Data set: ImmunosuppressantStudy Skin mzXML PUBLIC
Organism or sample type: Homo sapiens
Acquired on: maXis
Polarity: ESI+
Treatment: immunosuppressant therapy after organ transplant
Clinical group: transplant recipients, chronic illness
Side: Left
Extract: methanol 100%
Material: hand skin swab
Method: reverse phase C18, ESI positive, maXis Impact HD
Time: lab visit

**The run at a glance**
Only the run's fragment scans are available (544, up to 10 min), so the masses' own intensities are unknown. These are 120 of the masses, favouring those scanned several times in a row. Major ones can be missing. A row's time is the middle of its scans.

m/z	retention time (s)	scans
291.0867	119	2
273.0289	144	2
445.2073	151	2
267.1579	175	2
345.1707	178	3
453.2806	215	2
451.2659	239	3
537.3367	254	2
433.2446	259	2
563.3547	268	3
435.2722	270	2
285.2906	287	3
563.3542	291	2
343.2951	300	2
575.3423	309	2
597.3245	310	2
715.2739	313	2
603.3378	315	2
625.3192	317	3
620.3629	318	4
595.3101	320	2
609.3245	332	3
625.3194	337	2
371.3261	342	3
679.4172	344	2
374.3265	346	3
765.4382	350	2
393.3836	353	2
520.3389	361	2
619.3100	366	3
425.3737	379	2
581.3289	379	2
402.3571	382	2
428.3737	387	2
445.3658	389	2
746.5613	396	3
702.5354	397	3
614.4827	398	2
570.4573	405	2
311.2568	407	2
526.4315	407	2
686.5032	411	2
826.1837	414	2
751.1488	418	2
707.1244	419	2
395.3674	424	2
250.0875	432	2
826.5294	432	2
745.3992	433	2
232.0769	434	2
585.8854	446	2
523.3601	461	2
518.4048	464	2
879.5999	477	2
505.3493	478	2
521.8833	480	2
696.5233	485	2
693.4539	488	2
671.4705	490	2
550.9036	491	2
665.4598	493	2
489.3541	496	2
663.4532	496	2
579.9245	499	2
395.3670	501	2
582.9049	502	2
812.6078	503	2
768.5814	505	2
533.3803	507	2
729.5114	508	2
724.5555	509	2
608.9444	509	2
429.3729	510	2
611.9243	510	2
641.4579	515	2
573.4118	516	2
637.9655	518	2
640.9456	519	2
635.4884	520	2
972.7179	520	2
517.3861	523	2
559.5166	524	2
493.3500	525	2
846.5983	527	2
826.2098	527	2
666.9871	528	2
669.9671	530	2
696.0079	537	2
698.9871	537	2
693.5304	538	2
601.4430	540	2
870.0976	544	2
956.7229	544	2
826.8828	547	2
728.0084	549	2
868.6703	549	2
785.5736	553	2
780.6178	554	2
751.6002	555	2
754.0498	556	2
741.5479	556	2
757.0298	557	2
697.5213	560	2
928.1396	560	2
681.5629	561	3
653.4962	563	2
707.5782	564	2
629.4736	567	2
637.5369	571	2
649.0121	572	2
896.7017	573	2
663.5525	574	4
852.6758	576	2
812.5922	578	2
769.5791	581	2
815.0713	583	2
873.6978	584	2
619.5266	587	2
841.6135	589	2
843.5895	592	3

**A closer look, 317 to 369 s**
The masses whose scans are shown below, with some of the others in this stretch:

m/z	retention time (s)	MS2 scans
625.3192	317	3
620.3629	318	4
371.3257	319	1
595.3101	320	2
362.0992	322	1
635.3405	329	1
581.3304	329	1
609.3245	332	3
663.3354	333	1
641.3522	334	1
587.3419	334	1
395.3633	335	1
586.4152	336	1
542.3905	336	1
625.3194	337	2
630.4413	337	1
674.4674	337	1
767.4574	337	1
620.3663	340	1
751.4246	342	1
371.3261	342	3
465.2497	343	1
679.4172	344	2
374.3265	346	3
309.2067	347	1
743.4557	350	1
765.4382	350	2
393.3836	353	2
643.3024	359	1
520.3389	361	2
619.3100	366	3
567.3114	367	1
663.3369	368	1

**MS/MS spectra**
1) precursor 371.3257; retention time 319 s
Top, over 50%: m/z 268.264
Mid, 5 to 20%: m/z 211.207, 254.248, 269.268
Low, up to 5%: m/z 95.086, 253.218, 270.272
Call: Ion formula C21H43N2O3+; adduct and structure open. Estimated probability 0.99.
Annotated peaks: 211.207 C14H27O+ (C7H16N2O2 lost) | 254.248 C16H32NO+ (C5H11NO2 lost) | 268.264 C17H34NO+ (C4H9NO2 lost)

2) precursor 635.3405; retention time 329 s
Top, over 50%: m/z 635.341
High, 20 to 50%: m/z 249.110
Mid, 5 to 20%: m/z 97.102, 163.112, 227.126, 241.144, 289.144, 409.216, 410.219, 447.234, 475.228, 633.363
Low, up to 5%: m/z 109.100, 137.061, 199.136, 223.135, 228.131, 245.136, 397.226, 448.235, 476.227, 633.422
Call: Fragments with one fitting formula: 109.100 C8H13+, 97.102 C7H13+.

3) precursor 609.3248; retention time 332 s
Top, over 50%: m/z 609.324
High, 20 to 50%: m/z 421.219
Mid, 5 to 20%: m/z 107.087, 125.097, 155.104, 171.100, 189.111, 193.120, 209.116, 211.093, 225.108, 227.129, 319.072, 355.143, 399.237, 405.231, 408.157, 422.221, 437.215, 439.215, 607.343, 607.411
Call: Likely formula C30H50O11 ([M+Na]+, ion C30H50NaO11+). This ion alone may not settle the call. Estimated probability 0.71.
Annotated peaks: 125.097 C8H13O+ | 155.104 C7H16NaO2+ | 171.100 C7H16NaO3+ | 189.111 C9H17O4+ | 193.120 C10H18NaO2+ | 225.108 C10H18NaO4+ | 227.129 C12H19O4+ | 421.219 C21H34NaO7+ (C9H16O4 lost) | 609.324 C30H50NaO11+ precursor

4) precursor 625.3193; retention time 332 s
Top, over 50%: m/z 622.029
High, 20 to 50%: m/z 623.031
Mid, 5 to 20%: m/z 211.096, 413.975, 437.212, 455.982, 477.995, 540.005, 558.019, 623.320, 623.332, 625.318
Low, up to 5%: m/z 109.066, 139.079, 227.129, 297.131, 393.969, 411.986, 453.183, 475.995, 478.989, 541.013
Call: Ion formula probably C30H50NaO12+. A better scan would help confirm this. Much of the strong signal is not assigned to this ion.

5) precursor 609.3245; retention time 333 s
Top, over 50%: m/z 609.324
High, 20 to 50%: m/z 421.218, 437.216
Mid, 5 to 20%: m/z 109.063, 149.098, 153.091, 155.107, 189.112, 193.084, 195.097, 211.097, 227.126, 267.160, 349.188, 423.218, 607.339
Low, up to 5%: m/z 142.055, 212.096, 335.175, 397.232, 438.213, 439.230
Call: Ion formula probably C30H50NaO11+.
Annotated peaks: 109.063 C5H10NaO+ | 153.091 C9H13O2+ | 155.107 C9H15O2+ | 189.112 C9H17O4+ | 193.084 C9H14NaO3+ | 211.097 C11H15O4+ | 267.160 C15H23O4+ | 349.188 C16H29O8+ | 421.218 C21H34NaO7+ (C9H16O4 lost) | 423.218 C17H36NaO10+ (C13H14O lost) | 609.324 C30H50NaO11+ precursor

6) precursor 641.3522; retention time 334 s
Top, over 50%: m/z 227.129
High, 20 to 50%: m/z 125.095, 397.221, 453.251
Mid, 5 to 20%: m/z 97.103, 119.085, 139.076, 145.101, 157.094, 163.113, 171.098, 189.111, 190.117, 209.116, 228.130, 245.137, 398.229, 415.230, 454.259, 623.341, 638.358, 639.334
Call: Likely formula C33H52O12 ([M+H]+, ion C33H53O12+). A better scan would help confirm this. Estimated probability 0.80.
Annotated peaks: 119.085 C9H11+ | 125.095 C8H13O+ | 139.076 C8H11O2+ | 145.101 C11H13+ | 227.129 C12H19O4+ | 245.137 C12H21O5+ | 397.221 C21H33O7+ | 453.251 C24H37O8+ (C9H16O4 lost) | 454.259 C24H38O8+• | 623.341 C33H51O11+ (H2O lost)

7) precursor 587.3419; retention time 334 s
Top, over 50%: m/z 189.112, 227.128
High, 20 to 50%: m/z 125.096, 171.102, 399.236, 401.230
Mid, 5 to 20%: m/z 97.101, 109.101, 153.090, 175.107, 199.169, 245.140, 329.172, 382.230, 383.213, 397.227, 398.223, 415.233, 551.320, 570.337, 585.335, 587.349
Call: Comes out with scan 3, and together they fit one molecule, C30H50O11, as [M+Na]+ there and [M+H]+ here. That would make the ion C30H51O11+.
Annotated peaks: 97.101 C7H13+ | 109.101 C8H13+ | 125.096 C8H13O+ | 153.090 C9H13O2+ | 171.102 C9H15O3+ | 189.112 C9H17O4+ | 199.169 C12H23O2+ | 227.128 C12H19O4+ | 245.140 C12H21O5+ | 399.236 C21H35O7+ (C9H16O4 lost) | 415.233 C21H35O8+ (C9H16O3 lost) | 551.320 C30H47O9+ (2 H2O lost) | 570.337 C30H50O10+• | 587.349 C30H51O11+ precursor

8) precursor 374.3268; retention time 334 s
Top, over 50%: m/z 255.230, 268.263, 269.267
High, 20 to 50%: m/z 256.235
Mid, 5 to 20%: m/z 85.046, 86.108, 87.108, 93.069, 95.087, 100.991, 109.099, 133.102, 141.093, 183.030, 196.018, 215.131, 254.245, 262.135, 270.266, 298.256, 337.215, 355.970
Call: Ion formula probably C21H44NO4+. A better scan would help confirm this.

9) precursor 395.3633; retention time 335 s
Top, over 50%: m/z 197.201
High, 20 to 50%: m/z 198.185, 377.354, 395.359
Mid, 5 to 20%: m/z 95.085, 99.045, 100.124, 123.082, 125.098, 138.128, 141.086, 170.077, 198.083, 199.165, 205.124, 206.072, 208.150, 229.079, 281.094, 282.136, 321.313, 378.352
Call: Ion formula probably C24H47N2O2+. Estimated probability 0.55.
Annotated peaks: 95.085 C7H11+ | 99.045 C5H7O2+ | 138.128 C9H16N+ | 197.201 C12H25N2+ (C12H22O2 lost) | 198.185 C12H24NO+ (C12H23NO lost) | 321.313 C22H41O+ (C2H6N2O lost) | 377.354 C24H45N2O+ (H2O lost) | 395.359 C24H47N2O2+ precursor

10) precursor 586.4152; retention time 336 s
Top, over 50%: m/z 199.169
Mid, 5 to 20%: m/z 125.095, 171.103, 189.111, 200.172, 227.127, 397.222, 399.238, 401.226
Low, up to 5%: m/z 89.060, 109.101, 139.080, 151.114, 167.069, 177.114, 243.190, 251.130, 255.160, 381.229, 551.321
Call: Likely CCCCCCCCCC(=O)OCCOCCOCCOCCOCCOCCOCCOCCOCCO (C28H56O11, [M+NH4]+). Estimated probability 0.71. Likely class: Fatty Acyls.
Chance of each structure for C28H56O11 [M+NH4]+: 0.71 CCCCCCCCCC(=O)OCCOCCOCCOCCOCCOCCOCCOCCOCCO | 0.29 other
Annotated peaks: 199.169 C12H23O2+ (*CCOC(=O)CCCCCCCCC) | 227.127 C12H19O4+

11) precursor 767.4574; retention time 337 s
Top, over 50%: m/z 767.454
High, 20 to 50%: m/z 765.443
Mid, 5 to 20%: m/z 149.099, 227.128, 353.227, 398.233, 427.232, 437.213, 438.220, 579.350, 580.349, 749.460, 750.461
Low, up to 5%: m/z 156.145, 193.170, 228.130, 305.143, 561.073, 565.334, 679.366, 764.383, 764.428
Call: Ion formula probably C39H68NaO13+. This ion alone may not settle the call.

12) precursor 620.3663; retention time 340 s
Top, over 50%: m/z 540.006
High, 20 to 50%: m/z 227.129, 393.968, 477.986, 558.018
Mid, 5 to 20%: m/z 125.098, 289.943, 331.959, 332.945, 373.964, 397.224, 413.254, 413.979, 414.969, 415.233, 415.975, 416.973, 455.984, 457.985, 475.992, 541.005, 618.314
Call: Ion formula C30H54NO12+; adduct and structure open. A better scan would help confirm this. Much of the strong signal is not assigned to this ion.

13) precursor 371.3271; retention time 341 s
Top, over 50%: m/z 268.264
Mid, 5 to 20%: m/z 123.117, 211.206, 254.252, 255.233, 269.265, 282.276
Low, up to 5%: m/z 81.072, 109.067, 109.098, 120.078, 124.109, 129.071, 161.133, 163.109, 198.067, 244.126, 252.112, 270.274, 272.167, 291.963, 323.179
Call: Ion formula C21H43N2O3+; adduct and structure open. Estimated probability 0.99.
Annotated peaks: 123.117 C9H15+ | 211.206 C14H27O+ (C7H16N2O2 lost) | 255.233 C16H31O2+ (C5H12N2O lost) | 268.264 C17H34NO+ (C4H9NO2 lost)

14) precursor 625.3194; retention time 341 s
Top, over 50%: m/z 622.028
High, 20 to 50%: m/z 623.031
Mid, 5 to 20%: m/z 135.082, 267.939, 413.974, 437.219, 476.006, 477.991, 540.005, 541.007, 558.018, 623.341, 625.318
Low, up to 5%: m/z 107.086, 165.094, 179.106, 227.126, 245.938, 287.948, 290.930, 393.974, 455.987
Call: Ion formula probably C30H50NaO12+. A better scan would help confirm this. Much of the strong signal is not assigned to this ion.

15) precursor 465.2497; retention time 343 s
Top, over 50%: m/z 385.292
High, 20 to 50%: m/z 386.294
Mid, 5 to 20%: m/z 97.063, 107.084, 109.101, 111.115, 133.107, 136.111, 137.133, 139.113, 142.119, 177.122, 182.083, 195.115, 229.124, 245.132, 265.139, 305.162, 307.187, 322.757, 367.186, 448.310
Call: Likely formula C20H42O8S ([M+Na]+, ion C20H42NaO8S+). A better scan would help confirm this. Estimated probability 0.72.
Chance of each structure for C20H42O8S [M+Na]+: 0.17 CCCCCCCCCCCCOCCOCCOCCOCCOS(=O)(=O)O | 0.83 other
Annotated peaks: 97.063 C4H10NaO+ | 109.101 C8H13+ | 137.133 C10H17+ | 385.292 C20H42NaO5+ (SO3 lost)

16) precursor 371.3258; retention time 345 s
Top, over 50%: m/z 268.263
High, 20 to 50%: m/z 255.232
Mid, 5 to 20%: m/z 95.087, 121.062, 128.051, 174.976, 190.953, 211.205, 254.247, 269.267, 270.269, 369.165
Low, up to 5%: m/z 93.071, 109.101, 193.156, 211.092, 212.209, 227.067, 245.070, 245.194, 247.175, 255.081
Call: Ion formula C21H43N2O3+; adduct and structure open. Estimated probability 0.97.
Annotated peaks: 109.101 C8H13+ | 211.205 C14H27O+ (C7H16N2O2 lost) | 254.247 C16H32NO+ (C5H11NO2 lost) | 255.232 C16H31O2+ (C5H12N2O lost) | 268.263 C17H34NO+ (C4H9NO2 lost)

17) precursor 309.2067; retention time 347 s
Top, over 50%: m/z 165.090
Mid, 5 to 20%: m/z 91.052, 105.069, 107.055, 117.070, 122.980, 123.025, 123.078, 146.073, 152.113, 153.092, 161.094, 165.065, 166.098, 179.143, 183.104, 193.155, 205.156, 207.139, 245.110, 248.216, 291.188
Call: Ion formula probably C18H29O4+. Estimated probability 0.77.
Annotated peaks: 105.069 C8H9+ | 117.070 C9H9+ (C9H20O4 lost) | 146.073 C10H10O+• | 153.092 C9H13O2+ (C9H16O2 lost) | 165.090 C10H13O2+ (C8H16O2 lost) | 166.098 C10H14O2+• | 179.143 C12H19O+ (C6H10O3 lost)

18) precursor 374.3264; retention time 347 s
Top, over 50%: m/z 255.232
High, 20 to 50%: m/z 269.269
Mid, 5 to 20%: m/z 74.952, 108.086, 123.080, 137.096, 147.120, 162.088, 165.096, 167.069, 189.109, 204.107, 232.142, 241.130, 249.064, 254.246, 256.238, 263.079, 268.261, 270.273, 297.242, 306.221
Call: Ion formula probably C21H44NO4+. Estimated probability 0.73.
Chance of each structure for C21H44NO4 [M]+: 0.54 bis(2-hydroxyethyl)-methyl-(2-tetradecanoyloxyethyl)azanium, CCCCCCCCCCCCCC(=O)OCC[N+](C)(CCO)CCO | 0.46 other
Annotated peaks: 123.080 C8H11O+ | 137.096 C9H13O+ | 255.232 C16H31O2+ (C5H13NO2 lost) | 297.242 C18H33O3+

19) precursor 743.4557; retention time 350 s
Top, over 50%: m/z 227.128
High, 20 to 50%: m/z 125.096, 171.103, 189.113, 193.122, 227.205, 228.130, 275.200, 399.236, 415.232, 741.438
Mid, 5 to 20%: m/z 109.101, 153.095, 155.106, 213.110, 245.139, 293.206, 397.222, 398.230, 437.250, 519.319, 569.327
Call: Fragments with one fitting formula: 109.101 C8H13+.

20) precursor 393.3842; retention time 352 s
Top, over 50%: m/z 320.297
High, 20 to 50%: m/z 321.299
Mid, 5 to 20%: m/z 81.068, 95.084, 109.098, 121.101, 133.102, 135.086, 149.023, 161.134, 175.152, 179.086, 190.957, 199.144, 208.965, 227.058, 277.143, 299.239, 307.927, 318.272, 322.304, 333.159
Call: Tentatively the lipid FA 22:2 amide of 1,3-diaminopropane (C25H48N2O, [M+H]+). Estimated probability 0.51.
Annotated peaks: 121.101 C9H13+ | 133.102 C10H13+ | 320.297 C21H38NO+ (C4H11N lost)

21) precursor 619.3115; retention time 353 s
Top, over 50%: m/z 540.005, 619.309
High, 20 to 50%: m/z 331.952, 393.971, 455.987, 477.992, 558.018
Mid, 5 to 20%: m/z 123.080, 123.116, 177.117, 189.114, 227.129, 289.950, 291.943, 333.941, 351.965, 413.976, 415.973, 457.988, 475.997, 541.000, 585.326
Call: Neutral losses: H2S to 585.326. Fragments with one fitting formula: 123.116 C9H15+.

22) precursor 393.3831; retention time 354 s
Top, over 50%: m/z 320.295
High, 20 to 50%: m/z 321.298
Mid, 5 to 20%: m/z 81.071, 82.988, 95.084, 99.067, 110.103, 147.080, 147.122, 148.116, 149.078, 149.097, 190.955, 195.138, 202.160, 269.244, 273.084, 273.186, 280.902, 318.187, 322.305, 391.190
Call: Ion formula probably C25H49N2O+. Estimated probability 0.83.
Chance of each structure: 0.14 CCCCCC=CCC=CCCCCCCCC(=O)NCCC[N+](C)(C)CC as [M]+ | 0.07 N-[3-(butylamino)propyl]octadeca-9,12-dienamide, CCCCCC=CCC=CCCCCCCCC(=O)NCCCNCCCC as [M+H]+ | 0.79 other
Annotated peaks: 147.080 C10H11O+ | 149.097 C10H13O+ | 202.160 C14H20N+ | 320.295 C21H38NO+ (C4H11N lost)

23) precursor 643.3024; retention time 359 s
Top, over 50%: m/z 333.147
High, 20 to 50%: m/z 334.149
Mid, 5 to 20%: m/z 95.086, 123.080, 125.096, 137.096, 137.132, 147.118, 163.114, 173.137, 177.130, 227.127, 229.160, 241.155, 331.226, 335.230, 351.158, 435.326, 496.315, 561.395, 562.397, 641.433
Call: Ion formula probably C40H44NaO6+. Estimated probability 0.64.
Annotated peaks: 95.086 C7H11+ | 123.080 C8H11O+ | 125.096 C8H13O+ | 137.096 C9H13O+ | 137.132 C10H17+ | 227.127 C12H19O4+ | 229.160 C16H21O+

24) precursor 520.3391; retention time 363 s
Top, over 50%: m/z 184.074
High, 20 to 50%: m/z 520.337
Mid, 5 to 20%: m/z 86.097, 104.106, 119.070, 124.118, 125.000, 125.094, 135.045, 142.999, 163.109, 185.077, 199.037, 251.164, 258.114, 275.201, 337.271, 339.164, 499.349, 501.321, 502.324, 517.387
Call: LPC 18:2, C26H50NO7P, [M+H]+; lysophosphatidylcholine by its class-specific fragments. The chain is known only by its carbons and double bonds.
Annotated peaks: 86.097 C5H12N+ | 104.106 C5H14NO+ | 119.070 C5H11O3+ | 125.000 C2H6O4P+ | 135.045 C8H7O2+ | 184.074 C5H15NO4P+ | 199.037 C5H12O6P+ | 251.164 C15H23O3+ | 275.201 C18H27O2+ | 520.337 C26H51NO7P+ precursor

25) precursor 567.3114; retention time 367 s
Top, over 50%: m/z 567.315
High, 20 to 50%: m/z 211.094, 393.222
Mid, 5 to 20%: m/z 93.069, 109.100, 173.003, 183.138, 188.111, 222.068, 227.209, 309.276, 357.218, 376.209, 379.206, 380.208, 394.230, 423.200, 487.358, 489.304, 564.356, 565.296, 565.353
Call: Neutral losses: SO3 to 487.358. Fragments with one fitting formula: 109.100 C8H13+, 93.069 C7H9+.

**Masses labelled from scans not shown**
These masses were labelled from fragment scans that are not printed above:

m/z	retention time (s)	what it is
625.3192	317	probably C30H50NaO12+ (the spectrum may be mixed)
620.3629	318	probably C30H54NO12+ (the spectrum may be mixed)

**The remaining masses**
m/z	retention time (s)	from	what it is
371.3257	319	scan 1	C21H43N2O3+
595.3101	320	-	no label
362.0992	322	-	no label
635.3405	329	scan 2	no label
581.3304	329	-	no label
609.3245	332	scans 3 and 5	probably C30H50O11 [M+Na]+
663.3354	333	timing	probably [M+Na]+ of the molecule that gives 641.3522 (C33H52O12)
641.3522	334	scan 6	probably C33H52O12 [M+H]+
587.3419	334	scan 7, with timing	probably [M+H]+ of the molecule that gives 609.3245 (C30H50O11)
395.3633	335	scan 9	tentatively C24H47N2O2+
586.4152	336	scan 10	likely CCCCCCCCCC(=O)OCCOCCOCCOCCOCCOCCOCCOCCOCCO, C28H56O11 [M+NH4]+, usually a lab contaminant
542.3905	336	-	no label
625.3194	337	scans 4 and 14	tentatively C30H50NaO12+ (the spectrum may be mixed)
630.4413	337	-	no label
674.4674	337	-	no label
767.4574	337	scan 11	tentatively C39H68NaO13+
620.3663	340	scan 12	probably C30H54NO12+ (the spectrum may be mixed)
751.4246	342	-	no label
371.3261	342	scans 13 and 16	C21H43N2O3+
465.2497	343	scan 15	probably C20H42O8S [M+Na]+
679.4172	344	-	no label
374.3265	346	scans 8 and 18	tentatively C21H44NO4+
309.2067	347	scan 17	tentatively C18H29O4+
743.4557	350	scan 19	no label
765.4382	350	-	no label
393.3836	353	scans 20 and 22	tentatively FA 22:2 amide of 1,3-diaminopropane, C25H48N2O [M+H]+
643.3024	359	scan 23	tentatively C40H44NaO6+
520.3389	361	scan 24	LPC 18:2, C26H50NO7P [M+H]+
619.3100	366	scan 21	no label
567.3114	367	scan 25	no label
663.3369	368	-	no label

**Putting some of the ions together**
- At 332 s, 2 masses probably come from one molecule, C30H50O11: 609.3245 [M+Na]+ and 587.3419 [M+H]+.
- At 334 s, 2 masses probably come from one molecule, C33H52O12: 641.3522 [M+H]+ and 663.3354 [M+Na]+.